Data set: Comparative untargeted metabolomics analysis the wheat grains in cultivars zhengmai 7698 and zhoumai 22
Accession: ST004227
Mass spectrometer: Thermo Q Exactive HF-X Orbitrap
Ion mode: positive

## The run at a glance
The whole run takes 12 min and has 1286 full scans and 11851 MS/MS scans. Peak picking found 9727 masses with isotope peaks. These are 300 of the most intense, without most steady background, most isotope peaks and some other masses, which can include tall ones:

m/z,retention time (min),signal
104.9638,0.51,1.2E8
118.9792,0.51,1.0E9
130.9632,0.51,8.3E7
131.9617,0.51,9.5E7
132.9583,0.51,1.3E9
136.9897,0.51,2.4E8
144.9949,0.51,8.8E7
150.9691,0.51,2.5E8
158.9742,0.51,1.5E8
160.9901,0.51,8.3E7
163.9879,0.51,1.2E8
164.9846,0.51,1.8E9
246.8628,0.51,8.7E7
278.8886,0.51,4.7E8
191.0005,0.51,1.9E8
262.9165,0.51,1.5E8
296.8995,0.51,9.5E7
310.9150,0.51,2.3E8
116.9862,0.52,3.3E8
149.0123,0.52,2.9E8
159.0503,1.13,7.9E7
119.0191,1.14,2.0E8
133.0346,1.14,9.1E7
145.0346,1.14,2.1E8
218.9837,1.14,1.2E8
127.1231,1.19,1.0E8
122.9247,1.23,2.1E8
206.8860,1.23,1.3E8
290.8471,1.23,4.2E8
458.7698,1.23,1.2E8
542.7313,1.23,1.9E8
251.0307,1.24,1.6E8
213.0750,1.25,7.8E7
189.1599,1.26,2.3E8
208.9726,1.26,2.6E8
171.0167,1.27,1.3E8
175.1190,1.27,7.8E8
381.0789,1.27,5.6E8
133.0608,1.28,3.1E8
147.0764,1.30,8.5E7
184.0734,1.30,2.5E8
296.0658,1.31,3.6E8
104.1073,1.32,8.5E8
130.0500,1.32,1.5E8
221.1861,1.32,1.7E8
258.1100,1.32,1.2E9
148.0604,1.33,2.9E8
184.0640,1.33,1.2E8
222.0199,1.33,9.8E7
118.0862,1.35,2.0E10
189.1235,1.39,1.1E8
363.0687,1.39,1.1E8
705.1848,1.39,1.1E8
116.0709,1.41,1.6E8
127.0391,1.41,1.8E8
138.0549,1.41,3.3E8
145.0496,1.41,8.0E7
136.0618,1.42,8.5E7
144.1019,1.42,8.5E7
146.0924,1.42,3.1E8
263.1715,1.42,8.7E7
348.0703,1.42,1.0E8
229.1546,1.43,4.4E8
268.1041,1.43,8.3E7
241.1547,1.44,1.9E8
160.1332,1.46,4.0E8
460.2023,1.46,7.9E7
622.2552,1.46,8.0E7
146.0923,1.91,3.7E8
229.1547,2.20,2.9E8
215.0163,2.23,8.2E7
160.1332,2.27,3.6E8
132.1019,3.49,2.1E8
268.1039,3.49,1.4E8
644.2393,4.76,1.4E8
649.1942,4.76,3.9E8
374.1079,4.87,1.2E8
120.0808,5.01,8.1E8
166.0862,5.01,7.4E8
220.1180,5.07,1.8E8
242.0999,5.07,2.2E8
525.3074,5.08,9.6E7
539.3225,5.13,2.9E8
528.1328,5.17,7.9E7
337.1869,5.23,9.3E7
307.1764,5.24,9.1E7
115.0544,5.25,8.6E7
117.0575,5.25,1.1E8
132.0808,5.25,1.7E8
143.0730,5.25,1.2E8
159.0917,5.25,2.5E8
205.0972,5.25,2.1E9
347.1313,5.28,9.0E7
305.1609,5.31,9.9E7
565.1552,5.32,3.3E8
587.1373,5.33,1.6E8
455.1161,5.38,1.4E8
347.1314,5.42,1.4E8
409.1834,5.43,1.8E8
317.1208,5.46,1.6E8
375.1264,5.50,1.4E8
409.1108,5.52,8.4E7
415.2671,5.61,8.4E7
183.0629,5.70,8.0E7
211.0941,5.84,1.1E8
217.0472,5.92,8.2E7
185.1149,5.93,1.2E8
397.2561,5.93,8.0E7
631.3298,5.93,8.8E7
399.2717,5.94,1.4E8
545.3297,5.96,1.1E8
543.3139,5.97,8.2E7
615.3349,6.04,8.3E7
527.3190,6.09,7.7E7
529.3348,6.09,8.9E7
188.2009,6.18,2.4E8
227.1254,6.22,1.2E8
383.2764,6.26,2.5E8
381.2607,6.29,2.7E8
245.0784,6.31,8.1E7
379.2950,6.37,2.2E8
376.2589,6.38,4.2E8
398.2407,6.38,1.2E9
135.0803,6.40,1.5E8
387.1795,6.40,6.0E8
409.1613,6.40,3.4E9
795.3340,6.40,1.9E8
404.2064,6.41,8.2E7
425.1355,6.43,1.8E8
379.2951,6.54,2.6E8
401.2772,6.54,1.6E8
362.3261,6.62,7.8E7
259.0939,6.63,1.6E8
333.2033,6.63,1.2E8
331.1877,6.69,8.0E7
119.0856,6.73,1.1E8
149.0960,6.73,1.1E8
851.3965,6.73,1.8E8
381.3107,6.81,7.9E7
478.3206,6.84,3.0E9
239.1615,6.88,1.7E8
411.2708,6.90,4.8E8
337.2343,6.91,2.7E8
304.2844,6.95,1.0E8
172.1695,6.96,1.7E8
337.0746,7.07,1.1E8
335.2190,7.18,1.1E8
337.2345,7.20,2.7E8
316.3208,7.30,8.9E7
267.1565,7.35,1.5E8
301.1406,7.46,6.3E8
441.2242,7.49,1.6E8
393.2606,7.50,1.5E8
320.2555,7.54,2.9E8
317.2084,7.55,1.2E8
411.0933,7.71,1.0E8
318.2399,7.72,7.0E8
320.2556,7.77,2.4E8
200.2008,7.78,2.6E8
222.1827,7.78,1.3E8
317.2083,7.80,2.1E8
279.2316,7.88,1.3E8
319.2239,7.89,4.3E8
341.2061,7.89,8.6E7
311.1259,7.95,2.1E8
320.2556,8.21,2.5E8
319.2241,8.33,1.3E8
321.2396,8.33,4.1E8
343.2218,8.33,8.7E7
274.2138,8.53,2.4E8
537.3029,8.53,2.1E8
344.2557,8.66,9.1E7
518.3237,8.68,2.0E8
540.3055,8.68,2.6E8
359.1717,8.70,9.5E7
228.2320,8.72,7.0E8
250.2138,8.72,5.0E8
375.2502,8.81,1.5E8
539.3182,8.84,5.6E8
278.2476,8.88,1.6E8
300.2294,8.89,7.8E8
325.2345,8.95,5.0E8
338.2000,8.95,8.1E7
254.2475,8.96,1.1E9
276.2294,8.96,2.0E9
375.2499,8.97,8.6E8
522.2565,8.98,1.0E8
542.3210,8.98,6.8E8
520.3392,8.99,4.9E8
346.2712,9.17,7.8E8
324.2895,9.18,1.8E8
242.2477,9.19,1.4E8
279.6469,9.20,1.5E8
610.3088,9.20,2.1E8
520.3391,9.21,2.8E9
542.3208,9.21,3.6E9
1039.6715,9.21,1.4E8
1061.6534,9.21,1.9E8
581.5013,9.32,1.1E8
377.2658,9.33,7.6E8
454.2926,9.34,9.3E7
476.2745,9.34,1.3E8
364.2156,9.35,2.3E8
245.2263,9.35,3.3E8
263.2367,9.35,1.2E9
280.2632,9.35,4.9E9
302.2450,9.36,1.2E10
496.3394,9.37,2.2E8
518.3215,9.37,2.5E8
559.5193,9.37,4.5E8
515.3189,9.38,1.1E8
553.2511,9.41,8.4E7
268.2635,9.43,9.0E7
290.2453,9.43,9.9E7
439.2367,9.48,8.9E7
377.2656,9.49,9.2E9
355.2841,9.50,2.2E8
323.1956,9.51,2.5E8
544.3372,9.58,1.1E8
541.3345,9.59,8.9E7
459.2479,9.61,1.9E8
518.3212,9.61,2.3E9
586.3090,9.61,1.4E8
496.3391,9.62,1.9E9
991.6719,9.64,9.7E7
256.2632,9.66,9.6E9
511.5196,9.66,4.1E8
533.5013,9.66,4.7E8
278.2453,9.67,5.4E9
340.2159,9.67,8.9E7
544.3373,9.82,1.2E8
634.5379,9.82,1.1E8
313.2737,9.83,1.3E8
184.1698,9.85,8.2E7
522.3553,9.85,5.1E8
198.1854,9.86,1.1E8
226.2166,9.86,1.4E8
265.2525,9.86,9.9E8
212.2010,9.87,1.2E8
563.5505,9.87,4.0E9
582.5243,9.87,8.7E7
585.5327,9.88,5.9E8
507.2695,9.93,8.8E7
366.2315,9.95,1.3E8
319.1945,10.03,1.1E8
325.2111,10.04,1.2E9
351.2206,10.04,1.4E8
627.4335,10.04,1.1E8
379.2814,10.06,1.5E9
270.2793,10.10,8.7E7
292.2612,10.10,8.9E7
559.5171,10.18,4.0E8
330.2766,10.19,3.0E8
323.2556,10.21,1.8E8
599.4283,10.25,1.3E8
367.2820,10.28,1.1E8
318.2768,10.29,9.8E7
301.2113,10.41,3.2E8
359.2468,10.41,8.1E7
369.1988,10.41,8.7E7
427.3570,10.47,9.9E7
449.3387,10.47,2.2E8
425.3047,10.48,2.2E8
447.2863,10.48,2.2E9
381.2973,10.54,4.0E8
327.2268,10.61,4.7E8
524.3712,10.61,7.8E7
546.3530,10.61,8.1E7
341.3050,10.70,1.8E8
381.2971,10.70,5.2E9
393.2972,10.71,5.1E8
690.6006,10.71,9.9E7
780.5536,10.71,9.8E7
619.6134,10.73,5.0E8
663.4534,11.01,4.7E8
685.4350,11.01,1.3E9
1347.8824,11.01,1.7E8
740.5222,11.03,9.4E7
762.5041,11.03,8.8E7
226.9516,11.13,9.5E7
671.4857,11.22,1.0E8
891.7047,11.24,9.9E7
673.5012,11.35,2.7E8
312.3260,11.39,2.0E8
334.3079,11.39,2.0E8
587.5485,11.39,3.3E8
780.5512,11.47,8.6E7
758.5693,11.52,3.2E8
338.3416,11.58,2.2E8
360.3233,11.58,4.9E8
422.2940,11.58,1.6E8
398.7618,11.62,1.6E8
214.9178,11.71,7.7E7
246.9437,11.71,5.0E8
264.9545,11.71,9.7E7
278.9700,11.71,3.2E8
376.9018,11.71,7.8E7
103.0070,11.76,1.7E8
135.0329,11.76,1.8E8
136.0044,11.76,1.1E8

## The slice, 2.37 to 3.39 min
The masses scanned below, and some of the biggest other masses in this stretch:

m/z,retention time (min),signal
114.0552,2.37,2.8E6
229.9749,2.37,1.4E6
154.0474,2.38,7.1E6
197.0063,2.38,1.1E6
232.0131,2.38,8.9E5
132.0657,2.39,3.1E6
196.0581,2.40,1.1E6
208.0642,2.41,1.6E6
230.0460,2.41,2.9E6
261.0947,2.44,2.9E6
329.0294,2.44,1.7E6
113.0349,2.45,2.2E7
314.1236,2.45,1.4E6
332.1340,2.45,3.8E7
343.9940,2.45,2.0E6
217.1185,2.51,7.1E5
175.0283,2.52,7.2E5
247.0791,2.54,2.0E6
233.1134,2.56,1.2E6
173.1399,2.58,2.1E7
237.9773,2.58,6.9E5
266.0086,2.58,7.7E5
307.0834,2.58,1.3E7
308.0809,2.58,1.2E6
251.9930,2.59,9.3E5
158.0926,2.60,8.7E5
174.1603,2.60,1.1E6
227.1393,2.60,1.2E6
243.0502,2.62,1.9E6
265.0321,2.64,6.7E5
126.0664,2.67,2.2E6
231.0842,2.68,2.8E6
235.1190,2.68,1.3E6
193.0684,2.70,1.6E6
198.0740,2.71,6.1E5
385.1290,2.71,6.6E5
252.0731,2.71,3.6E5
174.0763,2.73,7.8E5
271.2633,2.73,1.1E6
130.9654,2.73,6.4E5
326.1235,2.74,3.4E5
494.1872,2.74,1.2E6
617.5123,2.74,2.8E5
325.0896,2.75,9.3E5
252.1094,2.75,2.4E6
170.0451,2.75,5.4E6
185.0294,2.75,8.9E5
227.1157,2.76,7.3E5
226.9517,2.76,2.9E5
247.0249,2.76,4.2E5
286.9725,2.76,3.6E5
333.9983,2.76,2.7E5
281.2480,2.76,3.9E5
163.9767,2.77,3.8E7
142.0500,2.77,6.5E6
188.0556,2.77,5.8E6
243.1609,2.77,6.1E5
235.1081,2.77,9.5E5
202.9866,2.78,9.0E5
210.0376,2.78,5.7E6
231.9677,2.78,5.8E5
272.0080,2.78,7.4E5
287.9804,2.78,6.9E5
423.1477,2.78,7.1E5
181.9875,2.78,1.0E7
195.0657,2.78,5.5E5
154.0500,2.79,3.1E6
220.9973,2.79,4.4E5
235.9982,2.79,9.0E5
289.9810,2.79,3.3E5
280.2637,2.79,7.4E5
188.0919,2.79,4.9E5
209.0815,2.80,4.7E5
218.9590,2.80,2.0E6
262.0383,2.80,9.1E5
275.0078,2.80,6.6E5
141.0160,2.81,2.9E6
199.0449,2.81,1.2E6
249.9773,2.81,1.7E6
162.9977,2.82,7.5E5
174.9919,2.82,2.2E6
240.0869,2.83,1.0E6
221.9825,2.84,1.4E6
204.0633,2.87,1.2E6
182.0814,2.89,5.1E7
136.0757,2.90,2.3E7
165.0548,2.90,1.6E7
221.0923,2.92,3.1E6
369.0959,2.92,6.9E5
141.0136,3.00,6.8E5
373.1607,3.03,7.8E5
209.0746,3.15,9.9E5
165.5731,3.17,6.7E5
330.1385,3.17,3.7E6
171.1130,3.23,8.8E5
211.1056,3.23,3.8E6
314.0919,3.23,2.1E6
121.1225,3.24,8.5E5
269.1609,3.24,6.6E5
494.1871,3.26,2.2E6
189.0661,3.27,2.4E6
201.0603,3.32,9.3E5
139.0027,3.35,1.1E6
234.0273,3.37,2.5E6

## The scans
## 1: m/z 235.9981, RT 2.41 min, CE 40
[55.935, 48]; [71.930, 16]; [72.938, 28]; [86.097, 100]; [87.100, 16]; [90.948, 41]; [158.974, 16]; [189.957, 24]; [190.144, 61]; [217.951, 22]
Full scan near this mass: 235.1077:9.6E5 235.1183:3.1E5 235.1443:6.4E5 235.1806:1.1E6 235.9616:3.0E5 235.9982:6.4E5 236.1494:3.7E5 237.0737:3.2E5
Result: Reads as inorganic or metal-containing ion. The spectrum may be mixed.

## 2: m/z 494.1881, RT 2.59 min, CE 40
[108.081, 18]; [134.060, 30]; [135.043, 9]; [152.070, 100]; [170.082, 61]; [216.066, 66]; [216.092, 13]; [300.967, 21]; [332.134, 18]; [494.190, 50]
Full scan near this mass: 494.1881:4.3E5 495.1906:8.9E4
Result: Likely formula C20H31NO13 ([M+H]+, ion C20H32NO13+).
Peaks: 108.081: C7H10N+; 134.060: C8H8NO+; 152.070: C8H10NO2+; 170.082: C8H12NO3+; 216.066: C12H10NO3+; 332.134: C14H22NO8+; 494.190: C20H32NO13+ precursor
Chance of each structure for C20H31NO13 [M+H]+: Cc1ncc(COC2OC(CO)C(OC3OC(CO)C(O)C(O)C3O)C(O)C2O)c(CO)c1O 0.19; Cc1ncc(CO)c(COC2OC(COC3OC(CO)C(O)C(O)C3O)C(O)C(O)C2O)c1O 0.18; Cc1ncc(COC2OC(COC3OC(CO)C(O)C(O)C3O)C(O)C(O)C2O)c(CO)c1O (in silico) 0.05; Cc1ncc(COC2(COC3(CO)OC(CO)C(O)C3O)OC(CO)C(O)C2O)c(CO)c1O 0.03; none of these 0.55

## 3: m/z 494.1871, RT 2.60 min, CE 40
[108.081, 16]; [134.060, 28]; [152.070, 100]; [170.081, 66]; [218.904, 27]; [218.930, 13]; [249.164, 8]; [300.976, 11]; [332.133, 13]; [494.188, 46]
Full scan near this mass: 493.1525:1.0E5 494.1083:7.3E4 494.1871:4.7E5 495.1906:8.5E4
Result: Likely formula C20H31NO13 ([M+H]+, ion C20H32NO13+).
Peaks: 108.081: C7H10N+; 134.060: C8H8NO+; 152.070: C8H10NO2+; 170.081: C8H12NO3+; 249.164: C19H21+; 494.188: C20H32NO13+ precursor
Chance of each structure for C20H31NO13 [M+H]+: Cc1ncc(COC2OC(CO)C(OC3OC(CO)C(O)C(O)C3O)C(O)C2O)c(CO)c1O 0.19; Cc1ncc(CO)c(COC2OC(COC3OC(CO)C(O)C(O)C3O)C(O)C(O)C2O)c1O 0.18; Cc1ncc(COC2OC(COC3OC(CO)C(O)C(O)C3O)C(O)C(O)C2O)c(CO)c1O (in silico) 0.05; Cc1ncc(COC2(COC3(CO)OC(CO)C(O)C3O)OC(CO)C(O)C2O)c(CO)c1O 0.03; none of these 0.55

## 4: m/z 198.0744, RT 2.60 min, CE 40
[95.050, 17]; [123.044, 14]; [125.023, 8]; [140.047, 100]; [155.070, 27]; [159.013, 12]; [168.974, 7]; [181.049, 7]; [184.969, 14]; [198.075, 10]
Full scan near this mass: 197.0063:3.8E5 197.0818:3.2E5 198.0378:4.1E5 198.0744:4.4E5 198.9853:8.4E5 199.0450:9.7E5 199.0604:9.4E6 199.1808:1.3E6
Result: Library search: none. Formula candidates: C7H13NNaO4+, score 0.11. By mass alone: 123.044 C7H7O2+. The spectrum may be mixed.

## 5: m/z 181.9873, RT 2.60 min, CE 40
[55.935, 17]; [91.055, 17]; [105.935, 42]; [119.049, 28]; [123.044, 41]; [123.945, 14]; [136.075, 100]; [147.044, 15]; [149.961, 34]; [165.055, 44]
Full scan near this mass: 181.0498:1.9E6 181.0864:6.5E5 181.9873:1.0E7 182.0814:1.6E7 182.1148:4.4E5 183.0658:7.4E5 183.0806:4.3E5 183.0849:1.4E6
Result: Reads as inorganic or metal-containing ion. The spectrum may be mixed.

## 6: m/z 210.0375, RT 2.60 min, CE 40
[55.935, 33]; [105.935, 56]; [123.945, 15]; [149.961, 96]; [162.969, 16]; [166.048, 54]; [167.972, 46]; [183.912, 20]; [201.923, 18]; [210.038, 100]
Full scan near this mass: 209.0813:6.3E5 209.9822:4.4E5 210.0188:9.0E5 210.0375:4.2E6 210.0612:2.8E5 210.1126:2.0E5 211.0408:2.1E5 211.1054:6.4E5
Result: Reads as inorganic or metal-containing ion.

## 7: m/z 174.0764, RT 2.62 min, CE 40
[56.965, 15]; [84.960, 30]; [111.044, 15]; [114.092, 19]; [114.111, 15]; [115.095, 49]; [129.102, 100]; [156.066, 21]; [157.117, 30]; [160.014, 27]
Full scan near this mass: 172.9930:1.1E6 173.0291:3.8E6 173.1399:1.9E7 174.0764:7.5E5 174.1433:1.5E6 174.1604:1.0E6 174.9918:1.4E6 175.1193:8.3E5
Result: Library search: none. No confident formula. By mass alone: 114.092 C6H12NO+, 111.044 C6H7O2+. The spectrum may be mixed.

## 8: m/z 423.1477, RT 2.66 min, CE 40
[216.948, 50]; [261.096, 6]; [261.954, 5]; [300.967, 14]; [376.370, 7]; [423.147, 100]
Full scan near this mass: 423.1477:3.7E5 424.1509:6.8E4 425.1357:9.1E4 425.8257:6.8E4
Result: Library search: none. Formula candidates: C15H28NaO12+, score 0.28. Precursor loses C6H10O5 to 261.096.

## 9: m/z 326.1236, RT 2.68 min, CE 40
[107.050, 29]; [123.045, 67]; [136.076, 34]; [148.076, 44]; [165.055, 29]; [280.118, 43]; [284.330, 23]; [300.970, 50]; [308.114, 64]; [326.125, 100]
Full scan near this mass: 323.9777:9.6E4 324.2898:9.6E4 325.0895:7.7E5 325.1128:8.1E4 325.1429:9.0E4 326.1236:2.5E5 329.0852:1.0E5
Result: Tentatively O=C(O)CCCC(NC(Cc1ccc(O)cc1)C(=O)O)C(=O)O or a related isomer (C15H19NO7, [M+H]+). Likely class: Carboxylic acids and derivatives.
Peaks: 107.050: C7H7O+; 123.045: C7H7O2+; 136.076: C8H10NO+; 148.076: C9H10NO+; 165.055: C9H9O3+; 280.118: C14H18NO5+ (loss of CH2O2); 308.114: C15H18NO6+ (loss of H2O); 326.125: C15H20NO7+ precursor
Chance of each structure for C15H19NO7 [M+H]+: O=C(O)CCCC(NC(Cc1ccc(O)cc1)C(=O)O)C(=O)O 0.46; none of these 0.54

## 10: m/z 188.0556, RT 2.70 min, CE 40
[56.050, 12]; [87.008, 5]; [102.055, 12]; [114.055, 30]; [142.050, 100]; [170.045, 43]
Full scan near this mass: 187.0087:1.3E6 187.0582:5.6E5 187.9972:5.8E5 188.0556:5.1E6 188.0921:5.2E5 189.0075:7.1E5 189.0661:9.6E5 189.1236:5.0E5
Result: The ion is C7H10NO5+.
Peaks: 56.050: C3H6N+; 87.008: C3H3O3+; 102.055: C4H8NO2+ (loss of C3H2O3); 114.055: C5H8NO2+ (loss of C2H2O3); 142.050: C6H8NO3+ (loss of CH2O2); 170.045: C7H8NO4+ (loss of H2O)

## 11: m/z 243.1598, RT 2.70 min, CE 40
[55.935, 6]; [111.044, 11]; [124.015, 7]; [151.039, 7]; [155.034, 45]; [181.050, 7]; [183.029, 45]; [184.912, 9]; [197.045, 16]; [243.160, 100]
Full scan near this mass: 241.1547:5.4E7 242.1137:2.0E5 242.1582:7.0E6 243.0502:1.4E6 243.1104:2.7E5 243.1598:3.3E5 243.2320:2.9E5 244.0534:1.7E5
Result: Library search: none. No confident formula. By mass alone: 111.044 C6H7O2+. The spectrum may be mixed.

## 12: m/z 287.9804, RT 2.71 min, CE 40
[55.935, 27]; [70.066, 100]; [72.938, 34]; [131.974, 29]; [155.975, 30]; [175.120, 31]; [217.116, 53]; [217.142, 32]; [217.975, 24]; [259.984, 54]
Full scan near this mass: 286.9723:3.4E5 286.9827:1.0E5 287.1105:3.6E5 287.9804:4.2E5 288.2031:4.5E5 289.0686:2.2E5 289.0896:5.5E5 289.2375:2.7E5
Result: Reads as inorganic or metal-containing ion. This scan alone may not settle the call. The spectrum may be mixed.

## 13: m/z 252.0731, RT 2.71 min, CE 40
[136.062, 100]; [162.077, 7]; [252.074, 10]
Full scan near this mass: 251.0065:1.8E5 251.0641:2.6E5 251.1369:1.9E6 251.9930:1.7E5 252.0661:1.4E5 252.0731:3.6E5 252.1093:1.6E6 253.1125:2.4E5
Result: Likely formula C9H9N5O4 ([M+H]+, ion C9H10N5O4+).
Peaks: 162.077: C7H8N5+ (loss of C2H2O4); 252.074: C9H10N5O4+ precursor
Chance of each structure for C9H9N5O4 [M+H]+: 2-(6-aminopurin-9-yl)butanedioic acid, Nc1ncnc2c1ncn2C(CC(=O)O)C(=O)O 0.43; 2-(9H-purin-6-ylamino)butanedioic acid, O=C(O)CC(Nc1ncnc2[nH]cnc12)C(=O)O 0.33; none of these 0.24

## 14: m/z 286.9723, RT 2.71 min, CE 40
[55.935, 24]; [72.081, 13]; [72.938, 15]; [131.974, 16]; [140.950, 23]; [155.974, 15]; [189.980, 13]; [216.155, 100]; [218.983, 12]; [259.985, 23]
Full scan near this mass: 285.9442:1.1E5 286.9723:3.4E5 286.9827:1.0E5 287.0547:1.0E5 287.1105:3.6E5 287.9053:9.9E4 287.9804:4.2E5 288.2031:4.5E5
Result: Reads as inorganic or metal-containing ion. The spectrum may be mixed.

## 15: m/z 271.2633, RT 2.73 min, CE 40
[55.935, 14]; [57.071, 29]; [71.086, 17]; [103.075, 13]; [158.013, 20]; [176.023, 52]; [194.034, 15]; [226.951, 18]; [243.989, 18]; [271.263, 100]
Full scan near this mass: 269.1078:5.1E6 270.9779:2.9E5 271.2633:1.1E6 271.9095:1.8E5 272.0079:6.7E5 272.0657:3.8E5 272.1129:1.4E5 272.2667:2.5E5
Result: Likely formula C17H34O2 ([M+H]+, ion C17H35O2+). Some main peaks are unassigned, so the spectrum may be mixed. The spectrum may be mixed.

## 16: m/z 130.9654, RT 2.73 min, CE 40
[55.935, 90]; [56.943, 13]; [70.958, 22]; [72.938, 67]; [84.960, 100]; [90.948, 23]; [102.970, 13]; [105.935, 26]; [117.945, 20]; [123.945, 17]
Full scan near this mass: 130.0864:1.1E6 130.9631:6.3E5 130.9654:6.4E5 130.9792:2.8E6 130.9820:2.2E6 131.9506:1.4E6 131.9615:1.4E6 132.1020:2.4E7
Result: Reads as inorganic or metal-containing ion. The spectrum may be mixed.

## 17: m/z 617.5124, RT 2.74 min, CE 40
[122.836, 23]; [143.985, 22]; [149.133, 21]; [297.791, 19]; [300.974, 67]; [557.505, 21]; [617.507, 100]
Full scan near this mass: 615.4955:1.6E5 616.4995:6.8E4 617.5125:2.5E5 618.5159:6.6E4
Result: Reads as inorganic or metal-containing ion.

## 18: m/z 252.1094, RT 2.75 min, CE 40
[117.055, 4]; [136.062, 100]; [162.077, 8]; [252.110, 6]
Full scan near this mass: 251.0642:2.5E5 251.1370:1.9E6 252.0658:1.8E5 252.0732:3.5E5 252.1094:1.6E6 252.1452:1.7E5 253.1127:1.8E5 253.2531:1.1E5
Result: Tentatively Deoxyadenosine, Nc1ncnc2c1ncn2C1CC(O)C(CO)O1 (C10H13N5O3, [M+H]+).
Peaks: 117.055: C5H9O3+; 136.062: C5H6N5+; 162.077: C7H8N5+ (loss of C3H6O3); 252.110: C10H14N5O3+ precursor
Chance of each structure for C10H13N5O3 [M+H]+: Deoxyadenosine, Nc1ncnc2c1ncn2C1CC(O)C(CO)O1 0.54; 5'-deoxyadenosine, CC1OC(n2cnc3c(N)ncnc32)C(O)C1O 0.05; none of these 0.41

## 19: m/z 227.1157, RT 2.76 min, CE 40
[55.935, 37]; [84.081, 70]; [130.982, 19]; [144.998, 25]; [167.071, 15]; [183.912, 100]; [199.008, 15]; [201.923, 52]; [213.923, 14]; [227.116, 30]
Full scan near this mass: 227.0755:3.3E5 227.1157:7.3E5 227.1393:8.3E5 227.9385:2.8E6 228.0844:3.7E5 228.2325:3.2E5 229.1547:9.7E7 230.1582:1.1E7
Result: The ion is C12H16N2NaO+. This ion alone may not settle the call. Some main peaks are unassigned, so the spectrum may be mixed. The spectrum may be mixed.

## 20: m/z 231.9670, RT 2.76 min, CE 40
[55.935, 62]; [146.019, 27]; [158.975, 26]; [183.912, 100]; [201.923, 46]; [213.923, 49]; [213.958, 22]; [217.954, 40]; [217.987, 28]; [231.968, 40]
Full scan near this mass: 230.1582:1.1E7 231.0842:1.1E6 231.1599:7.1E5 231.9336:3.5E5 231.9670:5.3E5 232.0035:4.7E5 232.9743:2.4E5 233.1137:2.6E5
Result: Reads as inorganic or metal-containing ion. The spectrum may be mixed.

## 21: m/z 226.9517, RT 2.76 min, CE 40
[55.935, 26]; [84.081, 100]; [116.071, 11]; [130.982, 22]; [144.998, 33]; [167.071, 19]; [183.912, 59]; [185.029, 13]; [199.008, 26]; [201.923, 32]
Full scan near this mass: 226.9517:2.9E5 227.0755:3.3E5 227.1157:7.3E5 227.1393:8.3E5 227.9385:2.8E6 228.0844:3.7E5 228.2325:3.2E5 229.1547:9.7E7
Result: Reads as salt cluster ion. The spectrum may be mixed.

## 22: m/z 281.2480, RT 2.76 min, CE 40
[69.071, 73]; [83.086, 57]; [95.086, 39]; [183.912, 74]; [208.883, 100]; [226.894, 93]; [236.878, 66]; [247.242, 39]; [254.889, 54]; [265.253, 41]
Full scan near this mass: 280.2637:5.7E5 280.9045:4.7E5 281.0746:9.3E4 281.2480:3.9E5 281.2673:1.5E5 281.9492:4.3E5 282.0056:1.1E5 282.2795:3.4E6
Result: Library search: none. No confident formula. By mass alone: 95.086 C7H11+, 83.086 C6H11+, 69.071 C5H9+. The spectrum may be mixed.

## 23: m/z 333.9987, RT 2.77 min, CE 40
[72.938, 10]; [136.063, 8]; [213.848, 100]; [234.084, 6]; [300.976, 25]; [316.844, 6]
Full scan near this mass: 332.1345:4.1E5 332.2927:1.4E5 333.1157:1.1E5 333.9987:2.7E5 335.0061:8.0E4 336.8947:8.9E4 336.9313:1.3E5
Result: Reads as inorganic or metal-containing ion.

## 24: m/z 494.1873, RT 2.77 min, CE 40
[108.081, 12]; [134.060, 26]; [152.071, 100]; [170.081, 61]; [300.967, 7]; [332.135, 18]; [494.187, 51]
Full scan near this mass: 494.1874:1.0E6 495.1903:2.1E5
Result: Tentative composition C20H32NO13+. Likely class: Pyridines and derivatives.
Peaks: 108.081: C7H10N+; 134.060: C8H8NO+; 152.071: C8H10NO2+; 170.081: C8H12NO3+; 332.135: C14H22NO8+; 494.187: C20H32NO13+ precursor

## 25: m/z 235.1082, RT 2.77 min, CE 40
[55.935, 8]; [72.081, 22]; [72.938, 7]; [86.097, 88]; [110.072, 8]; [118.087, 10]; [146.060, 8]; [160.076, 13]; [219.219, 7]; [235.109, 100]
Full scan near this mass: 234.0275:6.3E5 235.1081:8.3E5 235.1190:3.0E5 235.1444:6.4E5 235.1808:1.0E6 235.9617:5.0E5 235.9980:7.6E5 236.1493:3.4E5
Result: Tentative composition C12H15N2O3+. This scan alone may not settle the call. The spectrum may be mixed.

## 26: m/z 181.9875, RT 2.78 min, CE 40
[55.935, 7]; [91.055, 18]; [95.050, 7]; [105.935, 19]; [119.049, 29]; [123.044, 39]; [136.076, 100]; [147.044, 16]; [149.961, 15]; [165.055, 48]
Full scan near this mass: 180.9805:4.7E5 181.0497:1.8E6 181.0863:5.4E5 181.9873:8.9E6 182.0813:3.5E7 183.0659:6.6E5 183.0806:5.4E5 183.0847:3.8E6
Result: Reads as inorganic or metal-containing ion. This scan alone may not settle the call. The spectrum may be mixed.

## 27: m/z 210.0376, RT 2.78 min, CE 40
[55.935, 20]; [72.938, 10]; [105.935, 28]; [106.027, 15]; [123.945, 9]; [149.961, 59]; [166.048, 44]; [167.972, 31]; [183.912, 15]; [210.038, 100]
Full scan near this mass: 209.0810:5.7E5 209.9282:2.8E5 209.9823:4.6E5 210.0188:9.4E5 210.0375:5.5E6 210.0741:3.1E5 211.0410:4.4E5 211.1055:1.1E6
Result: Appears at about the same time as scan 10, and the two masses fit one molecule, C7H9NO5, as [M+H]+ there and [M+Na]+ here. Going by this scan only: Reads as inorganic or metal-containing ion.

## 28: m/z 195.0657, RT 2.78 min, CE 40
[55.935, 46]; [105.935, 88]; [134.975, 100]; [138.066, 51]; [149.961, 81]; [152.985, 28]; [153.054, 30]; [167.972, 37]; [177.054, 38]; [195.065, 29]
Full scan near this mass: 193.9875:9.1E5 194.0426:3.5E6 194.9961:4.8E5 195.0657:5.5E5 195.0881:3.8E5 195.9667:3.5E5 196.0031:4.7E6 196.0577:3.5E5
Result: Tentative composition C10H11O4+. This ion alone may not settle the call. Some main peaks are unassigned, so the spectrum may be mixed. The spectrum may be mixed.

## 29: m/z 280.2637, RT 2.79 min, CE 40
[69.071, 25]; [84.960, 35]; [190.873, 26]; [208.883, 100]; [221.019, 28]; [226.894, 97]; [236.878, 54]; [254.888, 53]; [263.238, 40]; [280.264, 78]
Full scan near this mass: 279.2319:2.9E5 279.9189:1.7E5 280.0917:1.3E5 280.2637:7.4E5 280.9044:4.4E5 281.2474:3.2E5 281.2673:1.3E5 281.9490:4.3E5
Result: Tentative composition C18H34NO+. This spectrum alone may not be enough to confirm it. Some main peaks are unassigned, so the spectrum may be mixed. The spectrum may be mixed.

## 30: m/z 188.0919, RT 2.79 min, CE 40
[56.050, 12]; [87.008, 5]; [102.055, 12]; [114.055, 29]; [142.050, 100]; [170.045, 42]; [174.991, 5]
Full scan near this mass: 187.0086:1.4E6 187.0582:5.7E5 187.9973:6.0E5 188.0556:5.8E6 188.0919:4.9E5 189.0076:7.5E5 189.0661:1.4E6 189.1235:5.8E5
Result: The ion is C8H14NO4+. Likely class: Carboxylic acids and derivatives.
Peaks: 56.050: C3H6N+; 87.008: C3H3O3+; 102.055: C4H8NO2+ (loss of C4H6O2); 114.055: C5H8NO2+ (loss of C3H6O2); 142.050: C6H8NO3+ (loss of C2H6O)

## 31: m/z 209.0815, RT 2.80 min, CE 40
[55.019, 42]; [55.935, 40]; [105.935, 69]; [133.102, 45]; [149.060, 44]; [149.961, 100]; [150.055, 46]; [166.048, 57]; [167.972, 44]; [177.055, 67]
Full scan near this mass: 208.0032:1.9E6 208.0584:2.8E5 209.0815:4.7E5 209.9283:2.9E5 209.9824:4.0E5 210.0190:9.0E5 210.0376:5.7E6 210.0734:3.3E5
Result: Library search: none. No confident formula. Precursor loses CH4O to 177.055. By mass alone: 133.102 C10H13+, 55.019 C3H3O+. The spectrum may be mixed.

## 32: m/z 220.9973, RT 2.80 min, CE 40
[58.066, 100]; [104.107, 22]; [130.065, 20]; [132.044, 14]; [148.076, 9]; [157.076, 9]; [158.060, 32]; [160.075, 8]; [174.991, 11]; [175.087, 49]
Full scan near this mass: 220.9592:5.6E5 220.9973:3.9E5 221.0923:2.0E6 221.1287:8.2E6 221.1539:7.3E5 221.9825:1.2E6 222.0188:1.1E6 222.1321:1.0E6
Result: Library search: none. No confident formula. The spectrum may be mixed.

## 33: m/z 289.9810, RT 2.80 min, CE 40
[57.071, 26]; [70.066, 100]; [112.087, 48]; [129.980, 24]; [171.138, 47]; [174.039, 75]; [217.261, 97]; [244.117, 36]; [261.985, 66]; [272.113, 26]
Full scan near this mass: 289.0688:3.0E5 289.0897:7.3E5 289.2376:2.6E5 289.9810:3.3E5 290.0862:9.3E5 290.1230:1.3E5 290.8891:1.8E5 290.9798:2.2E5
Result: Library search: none. No confident formula. By mass alone: 70.066 C4H8N+, 57.071 C4H9+. Possible markers: 70.066 (proline immonium). The spectrum may be mixed.

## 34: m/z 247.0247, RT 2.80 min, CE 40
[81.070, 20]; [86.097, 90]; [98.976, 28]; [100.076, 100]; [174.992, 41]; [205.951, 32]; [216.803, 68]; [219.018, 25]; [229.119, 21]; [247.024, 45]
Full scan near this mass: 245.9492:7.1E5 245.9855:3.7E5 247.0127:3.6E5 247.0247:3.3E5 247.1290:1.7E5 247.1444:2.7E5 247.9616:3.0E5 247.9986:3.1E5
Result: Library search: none. No confident formula. The spectrum may be mixed.

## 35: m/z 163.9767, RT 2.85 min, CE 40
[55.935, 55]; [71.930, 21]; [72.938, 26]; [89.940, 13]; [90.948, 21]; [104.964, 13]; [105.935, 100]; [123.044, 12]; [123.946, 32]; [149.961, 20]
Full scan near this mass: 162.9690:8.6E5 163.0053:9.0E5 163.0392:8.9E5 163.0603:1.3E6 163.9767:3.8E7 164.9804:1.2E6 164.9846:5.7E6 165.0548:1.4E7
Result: Reads as inorganic or metal-containing ion.

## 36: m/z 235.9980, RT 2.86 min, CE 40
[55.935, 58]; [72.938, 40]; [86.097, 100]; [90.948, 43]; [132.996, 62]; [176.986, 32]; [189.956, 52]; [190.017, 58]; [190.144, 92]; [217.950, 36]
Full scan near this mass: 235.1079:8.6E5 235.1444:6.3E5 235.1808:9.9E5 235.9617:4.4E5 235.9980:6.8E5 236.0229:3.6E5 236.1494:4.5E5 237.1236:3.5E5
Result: Reads as inorganic or metal-containing ion. The spectrum may be mixed.

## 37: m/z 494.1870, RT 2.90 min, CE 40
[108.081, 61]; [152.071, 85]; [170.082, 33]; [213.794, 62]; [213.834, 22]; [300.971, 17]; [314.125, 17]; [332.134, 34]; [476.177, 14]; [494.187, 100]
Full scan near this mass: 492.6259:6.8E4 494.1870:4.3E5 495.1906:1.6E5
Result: Likely formula C20H31NO13 ([M+H]+, ion C20H32NO13+).
Peaks: 108.081: C7H10N+; 152.071: C8H10NO2+; 170.082: C8H12NO3+; 314.125: C14H20NO7+; 332.134: C14H22NO8+; 476.177: C20H30NO12+ (loss of H2O); 494.187: C20H32NO13+ precursor
Chance of each structure for C20H31NO13 [M+H]+: Cc1ncc(COC2OC(CO)C(OC3OC(CO)C(O)C(O)C3O)C(O)C2O)c(CO)c1O 0.10; Cc1ncc(COC2(COC3(CO)OC(CO)C(O)C3O)OC(CO)C(O)C2O)c(CO)c1O 0.06; Cc1ncc(CO)c(COC2OC(COC3OC(CO)C(O)C(O)C3O)C(O)C(O)C2O)c1O 0.05; Cc1ncc(COC2OC(CO)C(O)C(O)C2O)c(COC2OC(CO)C(O)C(O)C2O)c1O (in silico) 0.05; none of these 0.74

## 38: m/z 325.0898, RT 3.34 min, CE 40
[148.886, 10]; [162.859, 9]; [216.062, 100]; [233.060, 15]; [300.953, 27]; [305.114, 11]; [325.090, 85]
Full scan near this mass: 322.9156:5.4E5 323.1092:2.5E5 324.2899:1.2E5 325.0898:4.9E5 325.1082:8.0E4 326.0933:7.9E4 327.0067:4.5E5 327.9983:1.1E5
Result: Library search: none. Formula candidates: C19H17O3S+, score 0.15.

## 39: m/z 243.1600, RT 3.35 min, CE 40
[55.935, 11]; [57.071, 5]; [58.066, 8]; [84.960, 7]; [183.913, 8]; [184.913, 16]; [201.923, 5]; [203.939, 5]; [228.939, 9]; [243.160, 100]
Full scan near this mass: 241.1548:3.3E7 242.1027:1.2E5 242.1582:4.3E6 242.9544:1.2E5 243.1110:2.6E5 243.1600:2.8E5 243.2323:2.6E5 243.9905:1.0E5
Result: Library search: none. No confident formula. By mass alone: 58.066 C3H8N+, 57.071 C4H9+. The spectrum may be mixed.

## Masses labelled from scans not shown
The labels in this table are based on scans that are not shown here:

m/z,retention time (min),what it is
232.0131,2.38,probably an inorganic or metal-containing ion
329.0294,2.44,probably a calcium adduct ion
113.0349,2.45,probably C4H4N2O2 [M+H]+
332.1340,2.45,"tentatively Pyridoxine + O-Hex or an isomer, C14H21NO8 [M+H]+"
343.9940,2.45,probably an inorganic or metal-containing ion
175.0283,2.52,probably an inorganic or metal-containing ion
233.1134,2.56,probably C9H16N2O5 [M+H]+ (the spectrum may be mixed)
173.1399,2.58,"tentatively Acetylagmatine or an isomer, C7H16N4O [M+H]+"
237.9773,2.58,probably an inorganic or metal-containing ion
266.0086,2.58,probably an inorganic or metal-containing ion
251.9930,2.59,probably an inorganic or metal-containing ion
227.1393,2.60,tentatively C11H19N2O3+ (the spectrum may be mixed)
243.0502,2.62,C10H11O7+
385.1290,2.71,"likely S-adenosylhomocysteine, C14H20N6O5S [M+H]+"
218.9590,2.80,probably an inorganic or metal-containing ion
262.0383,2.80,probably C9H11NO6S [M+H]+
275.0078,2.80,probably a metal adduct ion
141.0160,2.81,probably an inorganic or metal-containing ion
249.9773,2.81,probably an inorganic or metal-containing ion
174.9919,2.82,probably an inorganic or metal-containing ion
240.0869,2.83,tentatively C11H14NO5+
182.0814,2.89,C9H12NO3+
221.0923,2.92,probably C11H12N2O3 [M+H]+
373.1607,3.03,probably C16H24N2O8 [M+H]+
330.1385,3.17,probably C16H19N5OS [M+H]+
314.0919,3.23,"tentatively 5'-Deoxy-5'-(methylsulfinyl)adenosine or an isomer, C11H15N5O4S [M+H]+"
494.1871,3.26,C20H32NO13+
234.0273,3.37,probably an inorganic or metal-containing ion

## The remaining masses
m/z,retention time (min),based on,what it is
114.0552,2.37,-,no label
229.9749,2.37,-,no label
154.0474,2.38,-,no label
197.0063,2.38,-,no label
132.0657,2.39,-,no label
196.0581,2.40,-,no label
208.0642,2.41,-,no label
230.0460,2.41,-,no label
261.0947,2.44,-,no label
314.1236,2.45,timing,probably [M+H-H2O]+ of the molecule that gives 332.1340 (tentatively Pyridoxine + O-Hex or an isomer)
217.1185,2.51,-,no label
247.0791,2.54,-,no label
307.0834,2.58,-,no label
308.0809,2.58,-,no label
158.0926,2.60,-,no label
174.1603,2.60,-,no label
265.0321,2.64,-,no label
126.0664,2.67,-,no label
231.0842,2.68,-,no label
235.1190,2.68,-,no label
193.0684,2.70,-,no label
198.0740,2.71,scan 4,no label
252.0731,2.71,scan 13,probably C9H9N5O4 [M+H]+
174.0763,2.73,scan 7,no label
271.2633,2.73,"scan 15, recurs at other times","probably C17H34O2 [M+H]+ (the spectrum may be mixed) (perhaps background, or a peak's tail)"
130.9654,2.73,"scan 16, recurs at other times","probably an inorganic or metal-containing ion (perhaps background, or a peak's tail)"
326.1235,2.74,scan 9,"tentatively O=C(O)CCCC(NC(Cc1ccc(O)cc1)C(=O)O)C(=O)O or an isomer, C15H19NO7 [M+H]+"
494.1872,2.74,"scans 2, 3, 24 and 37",probably C20H31NO13 [M+H]+
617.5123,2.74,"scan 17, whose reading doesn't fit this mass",no label
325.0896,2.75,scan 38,no label
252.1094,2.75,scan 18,"tentatively Deoxyadenosine, C10H13N5O3 [M+H]+"
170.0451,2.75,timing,probably [M+H-H2O]+ of the molecule that gives 188.0556 (C7H9NO5)
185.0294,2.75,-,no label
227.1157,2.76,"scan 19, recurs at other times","probably C12H16N2NaO+ (the spectrum may be mixed) (perhaps background, or a peak's tail)"
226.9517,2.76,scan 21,probably a salt cluster ion
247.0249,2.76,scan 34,no label
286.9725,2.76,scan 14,probably an inorganic or metal-containing ion
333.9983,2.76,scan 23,probably an inorganic or metal-containing ion
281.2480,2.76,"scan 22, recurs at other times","no label (perhaps background, or a peak's tail)"
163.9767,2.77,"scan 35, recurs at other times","probably an inorganic or metal-containing ion (perhaps background, or a peak's tail)"
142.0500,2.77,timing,probably an in-source fragment of the molecule that gives 188.0556 (C7H9NO5)
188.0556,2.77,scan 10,"C7H10NO5+, which with 210.0376, 170.0451 and 142.0500 fits [M+H]+ of C7H9NO5"
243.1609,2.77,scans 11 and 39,no label
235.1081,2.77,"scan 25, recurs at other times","tentatively C12H15N2O3+ (the spectrum may be mixed) (perhaps background, or a peak's tail)"
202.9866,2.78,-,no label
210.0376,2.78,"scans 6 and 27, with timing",probably [M+Na]+ of the molecule that gives 188.0556 (C7H9NO5)
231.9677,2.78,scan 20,probably an inorganic or metal-containing ion
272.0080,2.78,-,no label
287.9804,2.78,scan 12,probably an inorganic or metal-containing ion
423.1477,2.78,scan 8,no label
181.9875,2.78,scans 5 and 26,probably an inorganic or metal-containing ion
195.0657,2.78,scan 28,tentatively C10H11O4+ (the spectrum may be mixed)
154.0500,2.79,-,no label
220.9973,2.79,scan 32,no label
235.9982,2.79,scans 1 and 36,probably an inorganic or metal-containing ion
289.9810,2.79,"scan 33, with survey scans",probably an isotope peak of 287.9804
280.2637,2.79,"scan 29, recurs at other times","tentatively C18H34NO+ (the spectrum may be mixed) (perhaps background, or a peak's tail)"
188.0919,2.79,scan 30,C8H14NO4+
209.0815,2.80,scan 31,no label
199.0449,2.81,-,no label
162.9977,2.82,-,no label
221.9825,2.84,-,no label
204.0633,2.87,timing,probably [M+Na]+ of the molecule that gives 182.0814 (C9H11NO3)
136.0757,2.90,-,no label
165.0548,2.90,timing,probably [M+H-NH3]+ of the molecule that gives 182.0814 (C9H11NO3)
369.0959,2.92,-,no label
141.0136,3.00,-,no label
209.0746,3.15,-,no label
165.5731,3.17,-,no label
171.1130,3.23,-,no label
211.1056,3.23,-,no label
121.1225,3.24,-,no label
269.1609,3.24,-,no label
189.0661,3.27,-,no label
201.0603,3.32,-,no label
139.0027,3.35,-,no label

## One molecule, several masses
- At 2.45 min, 2 masses probably come from one molecule, tentatively Pyridoxine + O-Hex or an isomer (C14H21NO8): 332.1340 [M+H]+ and 314.1236 [M+H-H2O]+.
- At 2.77 min, 4 masses probably come from one molecule, C7H9NO5: 188.0556 [M+H]+, 210.0376 [M+Na]+, 170.0451 [M+H-H2O]+ and 142.0500 fragment.
- At 2.89 min, 3 masses probably come from one molecule, C9H11NO3: 182.0814 [M+H]+, 204.0633 [M+Na]+ and 165.0548 [M+H-NH3]+.